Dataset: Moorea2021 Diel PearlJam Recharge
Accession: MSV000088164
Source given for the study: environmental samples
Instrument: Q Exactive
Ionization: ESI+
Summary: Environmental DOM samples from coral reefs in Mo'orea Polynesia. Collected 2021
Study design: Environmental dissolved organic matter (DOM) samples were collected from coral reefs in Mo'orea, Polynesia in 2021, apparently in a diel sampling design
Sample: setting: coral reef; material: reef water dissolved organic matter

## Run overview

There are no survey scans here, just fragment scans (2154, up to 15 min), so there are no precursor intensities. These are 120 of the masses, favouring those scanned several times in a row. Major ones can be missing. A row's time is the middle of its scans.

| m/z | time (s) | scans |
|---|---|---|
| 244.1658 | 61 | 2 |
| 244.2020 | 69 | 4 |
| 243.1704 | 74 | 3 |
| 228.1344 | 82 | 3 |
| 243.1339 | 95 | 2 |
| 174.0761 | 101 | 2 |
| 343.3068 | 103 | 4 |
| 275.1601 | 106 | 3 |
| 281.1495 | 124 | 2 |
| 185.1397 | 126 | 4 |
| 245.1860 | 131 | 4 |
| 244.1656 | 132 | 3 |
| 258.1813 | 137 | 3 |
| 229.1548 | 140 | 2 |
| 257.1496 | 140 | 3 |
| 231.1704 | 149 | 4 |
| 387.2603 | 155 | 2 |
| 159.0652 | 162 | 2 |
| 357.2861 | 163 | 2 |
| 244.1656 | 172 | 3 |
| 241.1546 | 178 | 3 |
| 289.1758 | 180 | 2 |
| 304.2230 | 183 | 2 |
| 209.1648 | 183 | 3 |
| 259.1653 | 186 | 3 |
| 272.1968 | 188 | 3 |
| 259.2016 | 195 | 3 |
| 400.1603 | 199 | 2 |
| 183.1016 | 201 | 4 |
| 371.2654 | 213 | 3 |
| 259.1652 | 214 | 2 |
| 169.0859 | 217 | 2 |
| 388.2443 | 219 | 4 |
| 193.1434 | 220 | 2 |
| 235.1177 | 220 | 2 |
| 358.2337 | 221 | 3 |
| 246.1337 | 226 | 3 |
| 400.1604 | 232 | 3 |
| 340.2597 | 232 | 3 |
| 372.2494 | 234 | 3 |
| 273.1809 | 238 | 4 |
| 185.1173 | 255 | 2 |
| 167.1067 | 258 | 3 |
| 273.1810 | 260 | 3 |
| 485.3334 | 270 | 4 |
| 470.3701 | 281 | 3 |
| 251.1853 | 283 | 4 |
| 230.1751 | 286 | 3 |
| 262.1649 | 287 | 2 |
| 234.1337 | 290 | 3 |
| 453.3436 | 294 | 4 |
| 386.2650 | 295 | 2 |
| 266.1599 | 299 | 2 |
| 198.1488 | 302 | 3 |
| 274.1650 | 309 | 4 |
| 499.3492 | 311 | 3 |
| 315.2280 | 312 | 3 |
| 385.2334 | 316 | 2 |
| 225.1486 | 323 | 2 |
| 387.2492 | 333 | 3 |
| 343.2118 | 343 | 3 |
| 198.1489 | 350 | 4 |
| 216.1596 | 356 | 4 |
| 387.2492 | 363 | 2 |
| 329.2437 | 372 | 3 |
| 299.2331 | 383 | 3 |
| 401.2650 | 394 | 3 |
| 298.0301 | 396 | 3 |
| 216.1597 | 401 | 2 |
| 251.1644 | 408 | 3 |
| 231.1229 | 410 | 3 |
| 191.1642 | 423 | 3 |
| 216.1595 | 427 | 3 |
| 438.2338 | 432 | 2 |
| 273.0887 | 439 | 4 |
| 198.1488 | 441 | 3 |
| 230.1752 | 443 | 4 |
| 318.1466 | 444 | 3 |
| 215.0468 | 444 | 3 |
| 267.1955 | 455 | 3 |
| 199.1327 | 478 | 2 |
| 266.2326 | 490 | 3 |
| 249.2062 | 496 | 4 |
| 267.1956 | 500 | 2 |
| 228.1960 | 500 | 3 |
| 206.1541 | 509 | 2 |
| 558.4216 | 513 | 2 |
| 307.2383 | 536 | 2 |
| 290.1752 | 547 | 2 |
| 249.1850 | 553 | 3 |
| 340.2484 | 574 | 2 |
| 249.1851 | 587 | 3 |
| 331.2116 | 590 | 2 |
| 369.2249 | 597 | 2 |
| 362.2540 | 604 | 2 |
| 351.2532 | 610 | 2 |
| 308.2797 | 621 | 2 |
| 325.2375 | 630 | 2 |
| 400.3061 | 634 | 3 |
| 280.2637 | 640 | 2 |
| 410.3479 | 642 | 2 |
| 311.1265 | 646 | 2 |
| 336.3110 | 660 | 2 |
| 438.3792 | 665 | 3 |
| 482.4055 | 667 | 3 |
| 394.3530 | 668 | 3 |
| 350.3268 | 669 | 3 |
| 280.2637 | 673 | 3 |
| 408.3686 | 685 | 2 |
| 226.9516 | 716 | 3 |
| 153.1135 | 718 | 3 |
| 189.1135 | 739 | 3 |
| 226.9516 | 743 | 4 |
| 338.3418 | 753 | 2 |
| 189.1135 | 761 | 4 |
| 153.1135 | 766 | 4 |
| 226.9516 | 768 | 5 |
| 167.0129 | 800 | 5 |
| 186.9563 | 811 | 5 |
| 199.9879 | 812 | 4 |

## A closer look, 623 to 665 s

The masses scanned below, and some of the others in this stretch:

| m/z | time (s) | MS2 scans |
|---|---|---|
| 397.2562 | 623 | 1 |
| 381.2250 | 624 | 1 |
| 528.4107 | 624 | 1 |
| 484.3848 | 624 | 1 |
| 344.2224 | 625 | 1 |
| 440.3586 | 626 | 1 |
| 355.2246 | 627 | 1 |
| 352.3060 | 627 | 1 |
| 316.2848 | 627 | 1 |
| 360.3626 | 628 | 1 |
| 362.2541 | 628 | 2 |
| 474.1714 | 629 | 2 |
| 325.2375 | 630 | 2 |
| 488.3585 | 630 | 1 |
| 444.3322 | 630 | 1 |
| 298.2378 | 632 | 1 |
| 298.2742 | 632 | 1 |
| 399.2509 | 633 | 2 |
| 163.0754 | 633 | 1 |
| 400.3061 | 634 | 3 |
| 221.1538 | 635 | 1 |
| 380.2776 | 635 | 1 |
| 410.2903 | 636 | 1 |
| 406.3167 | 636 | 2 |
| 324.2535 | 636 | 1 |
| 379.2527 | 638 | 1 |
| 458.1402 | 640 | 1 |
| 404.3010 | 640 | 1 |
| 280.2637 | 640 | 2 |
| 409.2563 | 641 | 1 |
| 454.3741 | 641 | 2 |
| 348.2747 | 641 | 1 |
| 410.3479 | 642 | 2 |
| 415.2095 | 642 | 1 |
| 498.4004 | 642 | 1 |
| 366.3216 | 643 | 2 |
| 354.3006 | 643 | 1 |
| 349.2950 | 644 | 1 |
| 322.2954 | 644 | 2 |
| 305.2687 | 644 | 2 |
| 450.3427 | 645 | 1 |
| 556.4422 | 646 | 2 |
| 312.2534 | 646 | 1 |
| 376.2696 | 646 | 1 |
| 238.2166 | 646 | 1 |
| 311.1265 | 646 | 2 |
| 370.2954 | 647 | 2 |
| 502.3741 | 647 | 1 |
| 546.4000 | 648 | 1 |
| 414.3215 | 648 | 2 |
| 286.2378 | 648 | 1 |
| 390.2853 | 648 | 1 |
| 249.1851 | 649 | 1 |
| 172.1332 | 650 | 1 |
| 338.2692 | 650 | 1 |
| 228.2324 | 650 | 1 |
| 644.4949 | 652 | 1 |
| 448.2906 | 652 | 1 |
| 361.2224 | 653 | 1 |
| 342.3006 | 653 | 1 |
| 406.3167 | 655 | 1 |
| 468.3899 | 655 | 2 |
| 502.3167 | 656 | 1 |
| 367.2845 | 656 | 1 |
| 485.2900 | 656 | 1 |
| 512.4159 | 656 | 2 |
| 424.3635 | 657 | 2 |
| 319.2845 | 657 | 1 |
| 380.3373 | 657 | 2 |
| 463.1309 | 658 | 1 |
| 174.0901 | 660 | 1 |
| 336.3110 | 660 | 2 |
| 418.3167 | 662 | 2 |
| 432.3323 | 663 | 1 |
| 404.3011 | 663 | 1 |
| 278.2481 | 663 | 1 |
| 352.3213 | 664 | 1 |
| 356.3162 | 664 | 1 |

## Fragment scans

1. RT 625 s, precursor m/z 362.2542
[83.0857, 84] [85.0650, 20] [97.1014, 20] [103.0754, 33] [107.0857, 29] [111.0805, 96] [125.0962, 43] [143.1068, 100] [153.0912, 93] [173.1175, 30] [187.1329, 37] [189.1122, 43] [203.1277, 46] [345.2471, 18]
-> C18H36NO6+; most likely C18H32O6 as [M+NH4]+. No structure assigned. (p = 0.86). Likely class: Fatty Acyls.
Annotated peaks: 203.1277 = C10H19O4+ | 189.1122 = C9H17O4+ | 187.1329 = C10H19O3+ | 173.1175 = C9H17O3+ | 153.0912 = C9H13O2+ | 143.1068 = C8H15O2+ | 125.0962 = C8H13O+ | 111.0805 = C7H11O+ | 107.0857 = C8H11+ | 103.0754 = C5H11O2+ | 97.1014 = C7H13+ | 85.0650 = C5H9O+ | 83.0857 = C6H11+

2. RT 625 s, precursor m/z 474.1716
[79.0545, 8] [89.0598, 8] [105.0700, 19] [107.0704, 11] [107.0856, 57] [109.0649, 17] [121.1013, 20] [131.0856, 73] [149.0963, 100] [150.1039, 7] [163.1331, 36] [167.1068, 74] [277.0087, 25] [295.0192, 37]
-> Low-mass fragments fit 163.1331 C8H19O3+, 149.0963 C10H13O+, 131.0856 C10H11+, 121.1013 C9H13+, 109.0649 C7H9O+, 107.0856 C8H11+, 107.0704 C4H11O3+, 105.0700 C8H9+, 89.0598 C4H9O2+, 79.0545 C6H7+.

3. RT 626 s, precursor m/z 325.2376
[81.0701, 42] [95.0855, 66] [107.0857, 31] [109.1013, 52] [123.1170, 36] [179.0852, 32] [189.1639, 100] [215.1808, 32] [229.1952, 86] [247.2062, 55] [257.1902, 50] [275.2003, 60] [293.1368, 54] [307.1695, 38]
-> C19H33O4+; most likely C19H32O4 as [M+H]+. No structure assigned. (p = 0.85).
Annotated peaks: 275.2003 = C18H27O2+ | 257.1902 = C18H25O+ | 247.2062 = C17H27O+ (C2H6O3 lost) | 229.1952 = C17H25+ | 189.1639 = C14H21+ | 123.1170 = C9H15+ | 109.1013 = C8H13+ | 107.0857 = C8H11+ | 95.0855 = C7H11+ | 81.0701 = C6H9+

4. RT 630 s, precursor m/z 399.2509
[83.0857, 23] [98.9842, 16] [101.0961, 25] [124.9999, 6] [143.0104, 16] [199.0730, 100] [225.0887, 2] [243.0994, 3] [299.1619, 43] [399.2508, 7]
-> C18H39O7P, seen as [M+H]+. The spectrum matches Tri(butoxyethyl)phosphate, CCCCOCCOP(=O)(OCCOCCCC)OCCOCCCC (MSI level 2).
Annotated peaks: 399.2508 = C18H40O7P+ precursor | 299.1619 = C12H28O6P+ (*OP(=O)(OCCOCCCC)OCCOCCCC) | 243.0994 = C8H20O6P+ | 225.0887 = C8H18O5P+ | 199.0730 = C6H16O5P+ | 143.0104 = C2H8O5P+ | 124.9999 = C2H6O4P+ | 101.0961 = C6H13O+ (*CCOCCCC) | 98.9842 = H4O4P+ | 83.0857 = C6H11+

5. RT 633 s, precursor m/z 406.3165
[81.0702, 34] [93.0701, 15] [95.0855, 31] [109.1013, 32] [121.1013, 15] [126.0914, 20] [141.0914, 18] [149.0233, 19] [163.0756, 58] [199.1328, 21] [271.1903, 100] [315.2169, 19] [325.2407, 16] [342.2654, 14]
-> C21H44NO6+; most likely C21H40O6 as [M+NH4]+. No structure assigned. This scan alone may not settle the call. (p = 0.91).
Chance of each structure for C21H40O6 [M+NH4]+: CCCCOCCOCCOC(=O)CCCCCCCCCCCC(=O)O (in silico) (0.15) | none of these (0.85)
Annotated peaks: 342.2654 = C19H36NO4+ | 199.1328 = C11H19O3+ | 163.0756 = C10H11O2+ | 141.0914 = C8H13O2+ | 121.1013 = C9H13+ | 109.1013 = C8H13+ | 95.0855 = C7H11+ | 93.0701 = C7H9+ | 81.0702 = C6H9+

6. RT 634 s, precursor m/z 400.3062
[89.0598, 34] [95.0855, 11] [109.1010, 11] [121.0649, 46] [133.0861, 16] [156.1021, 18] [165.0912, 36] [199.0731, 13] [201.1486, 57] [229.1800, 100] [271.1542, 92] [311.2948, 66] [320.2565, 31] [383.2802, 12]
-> Composition C22H42NO5+; not identified further. (p = 0.94).
Annotated peaks: 383.2802 = C22H39O5+ (NH3 lost) | 311.2948 = C20H39O2+ (C2H3NO3 lost) | 271.1542 = C14H23O5+ | 229.1800 = C13H25O3+ | 201.1486 = C11H21O3+ | 165.0912 = C10H13O2+ | 156.1021 = C8H14NO2+ | 121.0649 = C8H9O+ | 109.1010 = C8H13+ | 95.0855 = C7H11+

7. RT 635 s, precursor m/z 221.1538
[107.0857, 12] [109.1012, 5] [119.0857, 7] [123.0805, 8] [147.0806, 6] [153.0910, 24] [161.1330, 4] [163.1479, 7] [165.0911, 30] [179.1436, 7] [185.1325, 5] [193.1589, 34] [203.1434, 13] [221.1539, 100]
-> Composition C14H21O2+; not identified further. (p = 1.00).
Annotated peaks: 221.1539 = C14H21O2+ precursor | 203.1434 = C14H19O+ (H2O lost) | 193.1589 = C13H21O+ (CO lost) | 185.1325 = C14H17+ (2 H2O lost) | 179.1436 = C12H19O+ (C2H2O lost) | 165.0911 = C10H13O2+ (C4H8 lost) | 163.1479 = C12H19+ (C2H2O2 lost) | 161.1330 = C12H17+ (C2H4O2 lost) | 153.0910 = C9H13O2+ (C5H8 lost) | 147.0806 = C10H11O+ (C4H10O lost) | 123.0805 = C8H11O+ (C6H10O lost) | 119.0857 = C9H11+ | 109.1012 = C8H13+ | 107.0857 = C8H11+

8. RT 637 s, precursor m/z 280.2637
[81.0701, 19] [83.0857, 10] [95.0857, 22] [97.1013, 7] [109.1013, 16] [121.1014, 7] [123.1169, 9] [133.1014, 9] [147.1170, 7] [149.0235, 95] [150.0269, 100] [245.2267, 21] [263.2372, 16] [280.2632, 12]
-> Best ion formula, uncertain: C18H34NO+. Some main peaks are unassigned, so the spectrum may be mixed.

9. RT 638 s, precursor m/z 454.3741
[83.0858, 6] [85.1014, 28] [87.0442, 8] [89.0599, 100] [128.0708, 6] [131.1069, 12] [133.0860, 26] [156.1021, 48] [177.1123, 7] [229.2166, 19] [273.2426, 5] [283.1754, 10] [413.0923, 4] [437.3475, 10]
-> Composition C23H52NO7+; not identified further. (p = 1.00).
Annotated peaks: 437.3475 = C23H49O7+ (NH3 lost) | 283.1754 = C12H27O7+ | 229.2166 = C14H29O2+ | 177.1123 = C8H17O4+ | 156.1021 = C8H14NO2+ | 133.0860 = C6H13O3+ | 131.1069 = C7H15O2+ | 89.0599 = C4H9O2+ | 87.0442 = C4H7O2+ | 85.1014 = C6H13+ | 83.0858 = C6H11+

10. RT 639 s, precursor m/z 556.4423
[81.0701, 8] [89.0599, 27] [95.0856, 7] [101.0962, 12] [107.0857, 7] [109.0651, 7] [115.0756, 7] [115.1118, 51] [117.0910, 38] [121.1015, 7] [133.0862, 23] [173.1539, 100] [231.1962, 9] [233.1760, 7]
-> C28H62NO9+; most likely C28H58O9 as [M+NH4]+. No structure assigned. (p = 0.98).
Annotated peaks: 231.1962 = C13H27O3+ | 173.1539 = C10H21O2+ | 133.0862 = C6H13O3+ | 121.1015 = C9H13+ | 117.0910 = C6H13O2+ | 115.1118 = C7H15O+ | 115.0756 = C6H11O2+ | 109.0651 = C7H9O+ | 107.0857 = C8H11+ | 101.0962 = C6H13O+ | 95.0856 = C7H11+ | 89.0599 = C4H9O2+ | 81.0701 = C6H9+

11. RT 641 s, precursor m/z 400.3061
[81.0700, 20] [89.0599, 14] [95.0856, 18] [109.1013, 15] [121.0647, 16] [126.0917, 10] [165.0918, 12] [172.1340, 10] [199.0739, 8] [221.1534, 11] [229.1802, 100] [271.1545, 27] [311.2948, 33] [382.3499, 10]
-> C22H42NO5+; most likely C22H38O5 as [M+NH4]+. No structure assigned. (p = 0.83).
Annotated peaks: 311.2948 = C20H39O2+ (C2H3NO3 lost) | 271.1545 = C14H23O5+ | 229.1802 = C13H25O3+ | 172.1340 = C9H18NO2+ | 165.0918 = C10H13O2+ | 121.0647 = C8H9O+ | 109.1013 = C8H13+ | 95.0856 = C7H11+ | 81.0700 = C6H9+

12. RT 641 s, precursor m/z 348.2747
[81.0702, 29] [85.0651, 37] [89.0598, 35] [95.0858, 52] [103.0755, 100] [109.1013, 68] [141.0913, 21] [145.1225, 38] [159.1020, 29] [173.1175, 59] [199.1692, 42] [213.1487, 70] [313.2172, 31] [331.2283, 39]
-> Best ion formula, uncertain: C18H38NO5+. (p = 0.85). Likely class: Fatty Acyls.
Annotated peaks: 199.1692 = C12H23O2+ | 173.1175 = C9H17O3+ | 159.1020 = C8H15O3+ | 145.1225 = C8H17O2+ | 141.0913 = C8H13O2+ | 109.1013 = C8H13+ | 103.0755 = C5H11O2+ | 95.0858 = C7H11+ | 85.0651 = C5H9O+ | 81.0702 = C6H9+

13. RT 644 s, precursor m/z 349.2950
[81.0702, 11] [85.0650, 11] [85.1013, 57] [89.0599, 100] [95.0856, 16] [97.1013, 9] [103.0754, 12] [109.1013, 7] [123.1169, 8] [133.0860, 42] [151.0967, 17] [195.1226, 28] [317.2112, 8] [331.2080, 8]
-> [M+H]+ of C19H40O5; a weak lead is 2-[2-[2-(2-undecoxyethoxy)ethoxy]ethoxy]ethanol, CCCCCCCCCCCOCCOCCOCCOCCO or something close to it. (p = 0.52).
Annotated peaks: 195.1226 = C8H19O5+ | 151.0967 = C6H15O4+ | 123.1169 = C9H15+ | 109.1013 = C8H13+ | 103.0754 = C5H11O2+ | 97.1013 = C7H13+ | 95.0856 = C7H11+ | 85.1013 = C6H13+ | 85.0650 = C5H9O+ | 81.0702 = C6H9+

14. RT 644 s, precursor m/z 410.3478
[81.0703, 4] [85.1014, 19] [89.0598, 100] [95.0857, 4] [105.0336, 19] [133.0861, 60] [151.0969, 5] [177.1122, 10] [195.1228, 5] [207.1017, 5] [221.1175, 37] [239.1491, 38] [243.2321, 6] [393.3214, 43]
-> [M+NH4]+ of C21H44O6; a weak lead is 2-[2-[2-[2-(2-undecoxyethoxy)ethoxy]ethoxy]ethoxy]ethanol, CCCCCCCCCCCOCCOCCOCCOCCOCCO or something close to it. (p = 0.63).
Annotated peaks: 393.3214 = C21H45O6+ (NH3 lost) | 239.1491 = C10H23O6+ | 195.1228 = C8H19O5+ | 151.0969 = C6H15O4+ | 105.0336 = C7H5O+ | 85.1014 = C6H13+

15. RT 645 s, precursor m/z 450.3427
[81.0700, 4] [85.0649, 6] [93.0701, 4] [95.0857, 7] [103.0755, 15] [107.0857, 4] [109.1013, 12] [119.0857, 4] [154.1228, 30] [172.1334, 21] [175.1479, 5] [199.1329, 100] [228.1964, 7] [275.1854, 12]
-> Best ion formula, uncertain: C23H48NO7+. (p = 0.81).
Annotated peaks: 275.1854 = C14H27O5+ | 228.1964 = C13H26NO2+ | 199.1329 = C11H19O3+ | 175.1479 = C13H19+ | 172.1334 = C9H18NO2+ | 154.1228 = C9H16NO+ | 109.1013 = C8H13+ | 103.0755 = C5H11O2+ | 95.0857 = C7H11+ | 85.0649 = C5H9O+ | 81.0700 = C6H9+

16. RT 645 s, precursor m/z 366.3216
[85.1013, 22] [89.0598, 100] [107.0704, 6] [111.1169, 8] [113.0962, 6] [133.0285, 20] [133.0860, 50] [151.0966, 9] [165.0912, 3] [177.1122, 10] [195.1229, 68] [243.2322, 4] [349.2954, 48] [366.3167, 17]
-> Elutes with scan 13, and together they fit one molecule, C19H40O5, as [M+H]+ there and [M+NH4]+ here. The ion is then C19H44NO5+.
Chance of each structure for C19H40O5 [M+NH4]+: 2-[2-[2-(2-undecoxyethoxy)ethoxy]ethoxy]ethanol, CCCCCCCCCCCOCCOCCOCCOCCO (0.49) | none of these (0.51)
Annotated peaks: 349.2954 = C19H41O5+ (NH3 lost) | 195.1229 = C8H19O5+ | 151.0966 = C6H15O4+ | 113.0962 = C7H13O+ | 111.1169 = C8H15+ | 107.0704 = C4H11O3+ | 85.1013 = C6H13+

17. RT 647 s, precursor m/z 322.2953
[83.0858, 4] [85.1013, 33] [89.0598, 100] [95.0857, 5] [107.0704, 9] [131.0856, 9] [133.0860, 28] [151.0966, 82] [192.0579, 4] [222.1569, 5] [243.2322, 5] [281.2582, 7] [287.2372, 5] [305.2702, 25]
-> [M+NH4]+ of C17H36O4; a weak lead is 2-[2-(2-undecoxyethoxy)ethoxy]ethanol, CCCCCCCCCCCOCCOCCOCCO or something close to it. (p = 0.67). Likely class: Organooxygen compounds.
Annotated peaks: 243.2322 = C15H31O2+ | 151.0966 = C6H15O4+ | 107.0704 = C4H11O3+ | 95.0857 = C7H11+ | 85.1013 = C6H13+

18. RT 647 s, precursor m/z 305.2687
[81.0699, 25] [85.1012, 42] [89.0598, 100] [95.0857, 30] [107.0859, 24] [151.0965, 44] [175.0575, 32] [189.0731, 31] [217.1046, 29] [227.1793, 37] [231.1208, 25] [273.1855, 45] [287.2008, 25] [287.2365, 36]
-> Comes out with scan 17, and together they fit one molecule, C17H36O4, as [M+NH4]+ there and [M+H]+ here. So this ion is probably C17H37O4+.
Chance of each structure for C17H36O4 [M+H]+: 2-[2-(2-undecoxyethoxy)ethoxy]ethanol, CCCCCCCCCCCOCCOCCOCCO (0.29) | none of these (0.71)
Annotated peaks: 151.0965 = C6H15O4+ | 107.0859 = C8H11+ | 95.0857 = C7H11+ | 85.1012 = C6H13+ | 81.0699 = C6H9+

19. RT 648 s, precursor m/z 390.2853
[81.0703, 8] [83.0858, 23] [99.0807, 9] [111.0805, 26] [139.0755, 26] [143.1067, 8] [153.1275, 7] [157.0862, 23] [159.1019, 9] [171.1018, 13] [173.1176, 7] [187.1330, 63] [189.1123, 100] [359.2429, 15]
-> Composition C20H40NO6+; not identified further. (p = 0.98).
Annotated peaks: 359.2429 = C19H35O6+ (CH5N lost) | 189.1123 = C9H17O4+ | 187.1330 = C10H19O3+ | 173.1176 = C9H17O3+ | 171.1018 = C9H15O3+ | 159.1019 = C8H15O3+ | 157.0862 = C8H13O3+ | 153.1275 = C10H17O+ | 143.1067 = C8H15O2+ | 139.0755 = C8H11O2+ | 111.0805 = C7H11O+ | 99.0807 = C6H11O+ | 83.0858 = C6H11+ | 81.0703 = C6H9+

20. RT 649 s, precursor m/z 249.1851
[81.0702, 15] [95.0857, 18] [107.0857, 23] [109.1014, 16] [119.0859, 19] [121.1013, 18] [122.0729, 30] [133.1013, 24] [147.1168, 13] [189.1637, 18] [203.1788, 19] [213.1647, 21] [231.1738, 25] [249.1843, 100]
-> Composition C16H25O2+; not identified further. (p = 1.00).
Annotated peaks: 249.1843 = C16H25O2+ precursor | 231.1738 = C16H23O+ (H2O lost) | 213.1647 = C16H21+ (2 H2O lost) | 203.1788 = C15H23+ (CH2O2 lost) | 189.1637 = C14H21+ (C2H4O2 lost) | 147.1168 = C11H15+ | 133.1013 = C10H13+ | 122.0729 = C8H10O+• | 121.1013 = C9H13+ | 119.0859 = C9H11+ | 109.1014 = C8H13+ | 107.0857 = C8H11+ | 95.0857 = C7H11+ | 81.0702 = C6H9+

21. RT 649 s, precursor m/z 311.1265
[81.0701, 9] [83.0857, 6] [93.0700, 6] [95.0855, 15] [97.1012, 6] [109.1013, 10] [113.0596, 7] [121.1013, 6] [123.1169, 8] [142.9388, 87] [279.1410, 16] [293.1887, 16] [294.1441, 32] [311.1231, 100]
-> Low-mass fragments fit 123.1169 C9H15+, 121.1013 C9H13+, 113.0596 C6H9O2+, 109.1013 C8H13+, 97.1012 C7H13+, 95.0855 C7H11+, 93.0700 C7H9+, 83.0857 C6H11+, 81.0701 C6H9+.

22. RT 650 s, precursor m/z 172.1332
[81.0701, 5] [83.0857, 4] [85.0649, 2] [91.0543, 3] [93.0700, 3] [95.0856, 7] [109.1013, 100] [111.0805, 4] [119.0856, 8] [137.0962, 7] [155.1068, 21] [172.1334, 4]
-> Composition C9H18NO2+; not identified further. (p = 1.00).
Annotated peaks: 172.1334 = C9H18NO2+ precursor | 155.1068 = C9H15O2+ (NH3 lost) | 137.0962 = C9H13O+ (H2O + NH3 lost) | 119.0856 = C9H11+ (2 H2O + NH3 lost) | 111.0805 = C7H11O+ (C2H7NO lost) | 109.1013 = C8H13+ (CH5NO2 lost) | 95.0856 = C7H11+ (C2H7NO2 lost) | 83.0857 = C6H11+ (C3H7NO2 lost) | 81.0701 = C6H9+ (C3H9NO2 lost)

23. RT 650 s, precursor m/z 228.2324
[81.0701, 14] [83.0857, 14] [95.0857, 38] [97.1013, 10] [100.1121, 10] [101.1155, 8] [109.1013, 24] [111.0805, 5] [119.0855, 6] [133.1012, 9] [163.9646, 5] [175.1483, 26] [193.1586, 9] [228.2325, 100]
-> C14H30NO+; most likely C14H29NO as [M+H]+. No structure assigned. (p = 0.93).
Chance of each structure for C14H29NO [M+H]+: 2-aminotetradec-3-en-1-ol, CCCCCCCCCCC=CC(N)CO (0.27) | none of these (0.73)
Annotated peaks: 228.2325 = C14H30NO+ precursor | 111.0805 = C7H11O+ | 109.1013 = C8H13+ | 100.1121 = C6H14N+ | 97.1013 = C7H13+ | 95.0857 = C7H11+ | 83.0857 = C6H11+ | 81.0701 = C6H9+

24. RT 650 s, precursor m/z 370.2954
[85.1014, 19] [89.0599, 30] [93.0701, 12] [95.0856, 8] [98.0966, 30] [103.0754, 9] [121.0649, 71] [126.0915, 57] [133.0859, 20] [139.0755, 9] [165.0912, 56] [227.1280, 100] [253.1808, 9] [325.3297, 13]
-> Composition C21H40NO4+; not identified further. (p = 1.00). Likely class: Phenol ethers.
Annotated peaks: 253.1808 = C15H25O3+ | 227.1280 = C12H19O4+ | 165.0912 = C10H13O2+ | 139.0755 = C8H11O2+ | 121.0649 = C8H9O+ | 103.0754 = C5H11O2+ | 95.0856 = C7H11+ | 93.0701 = C7H9+ | 85.1014 = C6H13+

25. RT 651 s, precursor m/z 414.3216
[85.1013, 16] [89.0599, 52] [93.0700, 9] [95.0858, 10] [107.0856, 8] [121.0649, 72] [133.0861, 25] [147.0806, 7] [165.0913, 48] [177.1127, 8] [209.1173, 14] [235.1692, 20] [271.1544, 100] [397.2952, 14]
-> C23H44NO5+; most likely C23H40O5 as [M+NH4]+. No structure assigned. (p = 0.97).
Annotated peaks: 397.2952 = C23H41O5+ (NH3 lost) | 271.1544 = C14H23O5+ | 209.1173 = C12H17O3+ | 165.0913 = C10H13O2+ | 147.0806 = C10H11O+ | 121.0649 = C8H9O+ | 107.0856 = C8H11+ | 95.0858 = C7H11+ | 93.0700 = C7H9+ | 85.1013 = C6H13+

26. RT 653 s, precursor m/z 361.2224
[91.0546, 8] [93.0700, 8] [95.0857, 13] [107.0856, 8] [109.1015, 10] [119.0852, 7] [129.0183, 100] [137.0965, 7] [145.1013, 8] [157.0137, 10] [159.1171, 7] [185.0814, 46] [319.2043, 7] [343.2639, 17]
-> [M+H]+ of C18H32O7: Tributyl citrate, CCCCOC(=O)CC(O)(CC(=O)OCCCC)C(=O)OCCCC, or an isomer much like it. (p = 0.94).
Chance of each structure for C18H32O7 [M+H]+: Tributyl citrate, CCCCOC(=O)CC(O)(CC(=O)OCCCC)C(=O)OCCCC (0.28) | tris(2-methylpropyl) 2-hydroxypropane-1,2,3-tricarboxylate, CC(C)COC(=O)CC(O)(CC(=O)OCC(C)C)C(=O)OCC(C)C (0.04) | none of these (0.68)
Annotated peaks: 185.0814 = C9H13O4+ | 159.1171 = C12H15+ | 157.0137 = C6H5O5+ | 145.1013 = C11H13+ | 137.0965 = C9H13O+ | 129.0183 = C5H5O4+ | 119.0852 = C9H11+ | 109.1015 = C8H13+ | 107.0856 = C8H11+ | 95.0857 = C7H11+ | 93.0700 = C7H9+ | 91.0546 = C7H7+

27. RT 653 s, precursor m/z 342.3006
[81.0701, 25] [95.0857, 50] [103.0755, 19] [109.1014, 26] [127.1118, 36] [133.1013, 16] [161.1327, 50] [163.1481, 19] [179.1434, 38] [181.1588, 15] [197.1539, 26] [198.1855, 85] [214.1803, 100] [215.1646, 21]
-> Composition C20H40NO3+; not identified further. (p = 0.91).
Annotated peaks: 215.1646 = C12H23O3+ | 214.1803 = C12H24NO2+ | 198.1855 = C12H24NO+ | 197.1539 = C12H21O2+ | 181.1588 = C12H21O+ | 179.1434 = C12H19O+ | 163.1481 = C12H19+ | 161.1327 = C12H17+ | 133.1013 = C10H13+ | 127.1118 = C8H15O+ | 109.1014 = C8H13+ | 103.0755 = C5H11O2+ | 95.0857 = C7H11+ | 81.0701 = C6H9+

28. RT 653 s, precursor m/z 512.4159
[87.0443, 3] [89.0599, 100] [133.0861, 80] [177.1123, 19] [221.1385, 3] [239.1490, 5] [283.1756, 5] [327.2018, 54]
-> C26H58NO8+; most likely C26H54O8 as [M+NH4]+. No structure assigned. (p = 0.96).
Annotated peaks: 327.2018 = C14H31O8+ | 283.1756 = C12H27O7+ | 239.1490 = C10H23O6+ | 177.1123 = C8H17O4+ | 133.0861 = C6H13O3+ | 89.0599 = C4H9O2+

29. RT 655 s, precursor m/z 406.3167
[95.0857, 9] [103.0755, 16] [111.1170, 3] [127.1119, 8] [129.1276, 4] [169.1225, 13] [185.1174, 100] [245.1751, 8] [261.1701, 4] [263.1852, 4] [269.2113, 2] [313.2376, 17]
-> C21H44NO6+; most likely C21H40O6 as [M+NH4]+. No structure assigned. (p = 0.96).
Annotated peaks: 313.2376 = C18H33O4+ | 261.1701 = C13H25O5+ | 245.1751 = C13H25O4+ | 185.1174 = C10H17O3+ | 169.1225 = C10H17O2+ | 129.1276 = C8H17O+ | 127.1119 = C8H15O+ | 103.0755 = C5H11O2+ | 95.0857 = C7H11+

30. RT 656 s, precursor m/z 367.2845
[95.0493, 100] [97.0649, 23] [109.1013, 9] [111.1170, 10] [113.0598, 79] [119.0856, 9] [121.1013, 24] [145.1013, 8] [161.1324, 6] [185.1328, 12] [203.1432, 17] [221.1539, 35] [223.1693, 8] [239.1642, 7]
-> Composition C22H39O4+; not identified further. (p = 0.95).
Annotated peaks: 239.1642 = C14H23O3+ | 223.1693 = C14H23O2+ | 221.1539 = C14H21O2+ | 185.1328 = C14H17+ | 161.1324 = C12H17+ | 145.1013 = C11H13+ | 121.1013 = C9H13+ | 119.0856 = C9H11+ | 113.0598 = C6H9O2+ | 111.1170 = C8H15+ | 109.1013 = C8H13+ | 97.0649 = C6H9O+ | 95.0493 = C6H7O+

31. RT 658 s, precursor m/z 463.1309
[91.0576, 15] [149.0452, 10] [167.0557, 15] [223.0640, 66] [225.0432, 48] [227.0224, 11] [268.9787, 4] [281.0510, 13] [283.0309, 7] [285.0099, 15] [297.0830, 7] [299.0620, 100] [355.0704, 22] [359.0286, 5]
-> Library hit: CC1CN(c2ccc(OC(F)(F)F)cc2)CC(C)N1S(=O)(=O)c1cccc2c1CC(C(=O)O)C2; C23H25F3N2O5S; [M+H-2H2O]+. Regioisomers cannot be ruled out by MS2.
Annotated peaks: 299.0620 = C16H9F2N2O2+ | 91.0576 = C4H11S+

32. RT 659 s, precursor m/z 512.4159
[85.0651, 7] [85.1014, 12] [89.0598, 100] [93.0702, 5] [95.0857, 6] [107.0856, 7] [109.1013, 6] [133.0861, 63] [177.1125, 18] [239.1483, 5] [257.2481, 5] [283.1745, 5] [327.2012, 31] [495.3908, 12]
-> [M+NH4]+ of C26H54O8; a weak lead is Dodecylheptaglycol, CCCCCCCCCCCCOCCOCCOCCOCCOCCOCCOCCO or something close to it. (p = 0.67). Likely class: Organooxygen compounds.
Annotated peaks: 495.3908 = C26H55O8+ (NH3 lost) | 327.2012 = C14H31O8+ | 283.1745 = C12H27O7+ | 257.2481 = C16H33O2+ | 239.1483 = C10H23O6+ | 177.1125 = C8H17O4+ | 133.0861 = C6H13O3+ | 109.1013 = C8H13+ | 107.0856 = C8H11+ | 95.0857 = C7H11+ | 93.0702 = C7H9+ | 89.0598 = C4H9O2+ | 85.1014 = C6H13+ | 85.0651 = C5H9O+

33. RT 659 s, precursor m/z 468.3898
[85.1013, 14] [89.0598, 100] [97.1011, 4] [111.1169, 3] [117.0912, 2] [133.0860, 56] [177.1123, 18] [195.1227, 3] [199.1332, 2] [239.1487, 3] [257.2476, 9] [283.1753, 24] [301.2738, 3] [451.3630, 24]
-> C24H54NO7+; most likely C24H50O7 as [M+NH4]+. No structure assigned. (p = 0.82).
Chance of each structure for C24H50O7 [M+NH4]+: Hexaethylene glycol monododecyl ether, CCCCCCCCCCCCOCCOCCOCCOCCOCCOCCO (0.38) | CCCCCCCCCCC(C)OCCOCCOCCOCCOCCOCCO (in silico) (0.05) | none of these (0.57)
Annotated peaks: 451.3630 = C24H51O7+ (NH3 lost) | 283.1753 = C12H27O7+ | 257.2476 = C16H33O2+ | 85.1013 = C6H13+

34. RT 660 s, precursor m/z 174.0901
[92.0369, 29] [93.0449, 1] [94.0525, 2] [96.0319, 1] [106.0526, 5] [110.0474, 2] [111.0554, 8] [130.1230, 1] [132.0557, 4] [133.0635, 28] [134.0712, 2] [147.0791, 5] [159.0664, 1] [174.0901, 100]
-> Neutral losses: HCN to 147.0791. Low-mass fragments fit 134.0712 C7H8N3+, 132.0557 C7H6N3+.

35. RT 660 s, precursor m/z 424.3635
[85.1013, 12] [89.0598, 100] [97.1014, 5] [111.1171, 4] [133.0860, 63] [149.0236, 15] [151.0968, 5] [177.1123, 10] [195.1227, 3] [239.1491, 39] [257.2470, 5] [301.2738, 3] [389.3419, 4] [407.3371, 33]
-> Likely Laureth-5, CCCCCCCCCCCCOCCOCCOCCOCCOCCO or a close isomer (C22H46O6, [M+NH4]+). (p = 0.81).
Annotated peaks: 407.3371 = C22H47O6+ (NH3 lost) | 239.1491 = C10H23O6+ | 151.0968 = C6H15O4+ | 97.1014 = C7H13+ | 85.1013 = C6H13+

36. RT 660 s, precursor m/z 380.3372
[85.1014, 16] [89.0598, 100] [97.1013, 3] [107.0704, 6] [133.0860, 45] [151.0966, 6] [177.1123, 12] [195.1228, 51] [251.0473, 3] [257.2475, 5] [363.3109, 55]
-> Likely 3,6,9,12-Tetraoxatetracosan-1-ol, CCCCCCCCCCCCOCCOCCOCCOCCO or a close isomer (C20H42O5, [M+NH4]+). (p = 0.83).
Annotated peaks: 363.3109 = C20H43O5+ (NH3 lost) | 195.1228 = C8H19O5+ | 151.0966 = C6H15O4+ | 107.0704 = C4H11O3+ | 85.1014 = C6H13+

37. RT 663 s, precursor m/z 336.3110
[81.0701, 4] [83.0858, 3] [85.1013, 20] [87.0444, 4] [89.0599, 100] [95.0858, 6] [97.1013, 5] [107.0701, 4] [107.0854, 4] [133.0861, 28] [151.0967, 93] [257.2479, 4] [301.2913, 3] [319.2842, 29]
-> Likely Triethylene Glycol Monododecyl Ether, CCCCCCCCCCCCOCCOCCOCCO or a close isomer (C18H38O4, [M+NH4]+). (p = 0.72).
Annotated peaks: 319.2842 = C18H39O4+ (NH3 lost) | 257.2479 = C16H33O2+ | 151.0967 = C6H15O4+ | 97.1013 = C7H13+ | 95.0858 = C7H11+ | 85.1013 = C6H13+

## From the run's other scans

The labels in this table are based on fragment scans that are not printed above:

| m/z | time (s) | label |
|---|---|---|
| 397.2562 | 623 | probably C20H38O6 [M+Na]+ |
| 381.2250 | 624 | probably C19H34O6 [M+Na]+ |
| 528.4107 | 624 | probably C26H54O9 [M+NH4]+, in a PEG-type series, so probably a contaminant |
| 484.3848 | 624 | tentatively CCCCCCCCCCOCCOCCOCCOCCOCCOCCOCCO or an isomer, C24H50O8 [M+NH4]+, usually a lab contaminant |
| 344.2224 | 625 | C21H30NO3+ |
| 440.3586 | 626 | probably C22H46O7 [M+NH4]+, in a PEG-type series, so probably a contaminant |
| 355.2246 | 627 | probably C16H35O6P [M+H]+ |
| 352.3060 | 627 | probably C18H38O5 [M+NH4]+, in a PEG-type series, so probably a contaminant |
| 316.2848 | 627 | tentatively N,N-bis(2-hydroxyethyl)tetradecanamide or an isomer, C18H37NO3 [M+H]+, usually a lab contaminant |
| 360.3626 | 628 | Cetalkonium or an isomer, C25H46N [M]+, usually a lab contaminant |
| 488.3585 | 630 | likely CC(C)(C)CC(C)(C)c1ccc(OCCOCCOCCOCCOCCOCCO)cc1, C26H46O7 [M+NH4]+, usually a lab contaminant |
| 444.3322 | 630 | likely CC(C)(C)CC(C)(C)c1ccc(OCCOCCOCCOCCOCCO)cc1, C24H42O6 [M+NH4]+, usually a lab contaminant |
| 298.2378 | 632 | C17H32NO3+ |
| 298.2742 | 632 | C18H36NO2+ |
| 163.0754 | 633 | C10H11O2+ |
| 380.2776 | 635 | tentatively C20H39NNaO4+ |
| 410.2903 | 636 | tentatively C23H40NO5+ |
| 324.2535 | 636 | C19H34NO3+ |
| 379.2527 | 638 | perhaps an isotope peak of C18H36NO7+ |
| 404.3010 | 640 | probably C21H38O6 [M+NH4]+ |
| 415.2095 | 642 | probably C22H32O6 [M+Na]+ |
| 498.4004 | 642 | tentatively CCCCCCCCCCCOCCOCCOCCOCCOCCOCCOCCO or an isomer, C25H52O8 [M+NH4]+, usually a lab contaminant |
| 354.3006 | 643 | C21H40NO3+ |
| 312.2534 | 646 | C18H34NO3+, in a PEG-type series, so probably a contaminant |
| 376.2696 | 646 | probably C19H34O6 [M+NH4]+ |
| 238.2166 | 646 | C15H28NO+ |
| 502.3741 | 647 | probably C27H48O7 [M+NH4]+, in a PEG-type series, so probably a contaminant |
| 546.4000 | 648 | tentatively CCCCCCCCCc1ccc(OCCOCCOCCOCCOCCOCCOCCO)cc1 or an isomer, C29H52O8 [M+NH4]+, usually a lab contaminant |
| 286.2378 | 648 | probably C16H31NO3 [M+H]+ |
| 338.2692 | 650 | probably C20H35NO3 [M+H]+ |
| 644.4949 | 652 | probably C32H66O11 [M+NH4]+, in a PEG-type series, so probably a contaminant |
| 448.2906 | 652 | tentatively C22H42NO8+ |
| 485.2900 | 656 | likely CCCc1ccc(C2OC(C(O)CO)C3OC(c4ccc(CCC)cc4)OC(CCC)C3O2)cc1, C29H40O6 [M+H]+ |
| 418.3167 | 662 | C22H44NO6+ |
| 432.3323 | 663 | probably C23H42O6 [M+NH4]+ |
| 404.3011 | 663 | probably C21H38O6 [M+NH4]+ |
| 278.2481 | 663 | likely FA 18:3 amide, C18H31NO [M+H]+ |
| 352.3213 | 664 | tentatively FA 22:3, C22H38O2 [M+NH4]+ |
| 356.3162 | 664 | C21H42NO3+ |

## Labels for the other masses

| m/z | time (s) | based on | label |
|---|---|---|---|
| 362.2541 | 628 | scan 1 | probably C18H32O6 [M+NH4]+ |
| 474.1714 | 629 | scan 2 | unknown |
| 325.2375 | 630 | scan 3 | probably C19H32O4 [M+H]+ |
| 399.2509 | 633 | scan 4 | putatively Tri(butoxyethyl)phosphate, C18H39O7P [M+H]+, usually a lab contaminant |
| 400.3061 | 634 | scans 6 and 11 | probably C22H38O5 [M+NH4]+, in a PEG-type series, so probably a contaminant |
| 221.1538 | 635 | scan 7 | C14H21O2+ |
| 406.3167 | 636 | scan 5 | probably C21H40O6 [M+NH4]+ |
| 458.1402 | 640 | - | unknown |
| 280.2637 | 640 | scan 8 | tentatively C18H34NO+ (the spectrum may be mixed) |
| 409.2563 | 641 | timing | probably [M+Na]+ of the molecule that gives 404.3010 (C21H38O6) |
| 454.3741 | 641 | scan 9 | C23H52NO7+, in a PEG-type series, so probably a contaminant |
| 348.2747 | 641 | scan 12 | tentatively C18H38NO5+ |
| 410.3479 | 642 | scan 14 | tentatively 2-[2-[2-[2-(2-undecoxyethoxy)ethoxy]ethoxy]ethoxy]ethanol or an isomer, C21H44O6 [M+NH4]+, usually a lab contaminant |
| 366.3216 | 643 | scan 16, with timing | probably [M+NH4]+ of the molecule that gives 349.2950 (C19H40O5), usually a lab contaminant |
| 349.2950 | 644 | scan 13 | tentatively 2-[2-[2-(2-undecoxyethoxy)ethoxy]ethoxy]ethanol or an isomer, C19H40O5 [M+H]+, usually a lab contaminant |
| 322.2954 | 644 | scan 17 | tentatively 2-[2-(2-undecoxyethoxy)ethoxy]ethanol or an isomer, C17H36O4 [M+NH4]+, usually a lab contaminant |
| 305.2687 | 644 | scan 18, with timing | probably [M+H]+ of the molecule that gives 322.2954 (tentatively 2-[2-(2-undecoxyethoxy)ethoxy]ethanol or an isomer), usually a lab contaminant |
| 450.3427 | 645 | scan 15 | tentatively C23H48NO7+ |
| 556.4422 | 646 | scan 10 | probably C28H58O9 [M+NH4]+, in a PEG-type series, so probably a contaminant |
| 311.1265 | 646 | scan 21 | unknown |
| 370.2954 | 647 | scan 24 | C21H40NO4+, in a PEG-type series, so probably a contaminant |
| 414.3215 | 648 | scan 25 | probably C23H40O5 [M+NH4]+, in a PEG-type series, so probably a contaminant |
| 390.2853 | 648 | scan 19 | C20H40NO6+ |
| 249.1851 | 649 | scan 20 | C16H25O2+ |
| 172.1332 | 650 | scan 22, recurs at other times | C9H18NO2+ (perhaps background, or a peak's tail) |
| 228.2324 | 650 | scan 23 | probably C14H29NO [M+H]+ |
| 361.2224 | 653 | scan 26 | Tributyl citrate or an isomer, C18H32O7 [M+H]+, usually a lab contaminant |
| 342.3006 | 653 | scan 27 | C20H40NO3+ |
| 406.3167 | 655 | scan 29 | probably C21H40O6 [M+NH4]+ |
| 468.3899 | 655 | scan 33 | probably C24H50O7 [M+NH4]+, in a PEG-type series, so probably a contaminant |
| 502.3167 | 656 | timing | probably [M+NH4]+ of the molecule that gives 485.2900 (C29H40O6) |
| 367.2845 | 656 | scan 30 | C22H39O4+ |
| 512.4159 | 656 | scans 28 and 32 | tentatively Dodecylheptaglycol or an isomer, C26H54O8 [M+NH4]+, usually a lab contaminant |
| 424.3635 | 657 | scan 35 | likely Laureth-5 or an isomer, C22H46O6 [M+NH4]+, usually a lab contaminant |
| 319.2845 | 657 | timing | probably [M+H]+ of the molecule that gives 336.3110 (likely Triethylene Glycol Monododecyl Ether or an isomer), usually a lab contaminant |
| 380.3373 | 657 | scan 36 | likely 3,6,9,12-Tetraoxatetracosan-1-ol or an isomer, C20H42O5 [M+NH4]+, usually a lab contaminant |
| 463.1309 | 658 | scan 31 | putatively CC1CN(c2ccc(OC(F)(F)F)cc2)CC(C)N1S(=O)(=O)c1cccc2c1CC(C(=O)O)C2, C23H25F3N2O5S [M+H-2H2O]+ |
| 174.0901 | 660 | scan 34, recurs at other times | unknown (perhaps background, or a peak's tail) |
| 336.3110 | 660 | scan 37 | likely Triethylene Glycol Monododecyl Ether or an isomer, C18H38O4 [M+NH4]+, usually a lab contaminant |

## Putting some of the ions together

- At 640 s, 2 masses probably come from one molecule, C21H38O6: 404.3010 [M+NH4]+ and 409.2563 [M+Na]+.
- At 644 s, 2 masses probably come from one molecule, tentatively 2-[2-[2-(2-undecoxyethoxy)ethoxy]ethoxy]ethanol or an isomer (C19H40O5), usually a lab contaminant: 349.2950 [M+H]+ and 366.3216 [M+NH4]+.
- At 644 s, 2 masses probably come from one molecule, tentatively 2-[2-(2-undecoxyethoxy)ethoxy]ethanol or an isomer (C17H36O4), usually a lab contaminant: 322.2954 [M+NH4]+ and 305.2687 [M+H]+.
- At 656 s, 2 masses probably come from one molecule, likely CCCc1ccc(C2OC(C(O)CO)C3OC(c4ccc(CCC)cc4)OC(CCC)C3O2)cc1 (C29H40O6): 485.2900 [M+H]+ and 502.3167 [M+NH4]+.
- At 660 s, 2 masses probably come from one molecule, likely Triethylene Glycol Monododecyl Ether or an isomer (C18H38O4), usually a lab contaminant: 336.3110 [M+NH4]+ and 319.2845 [M+H]+.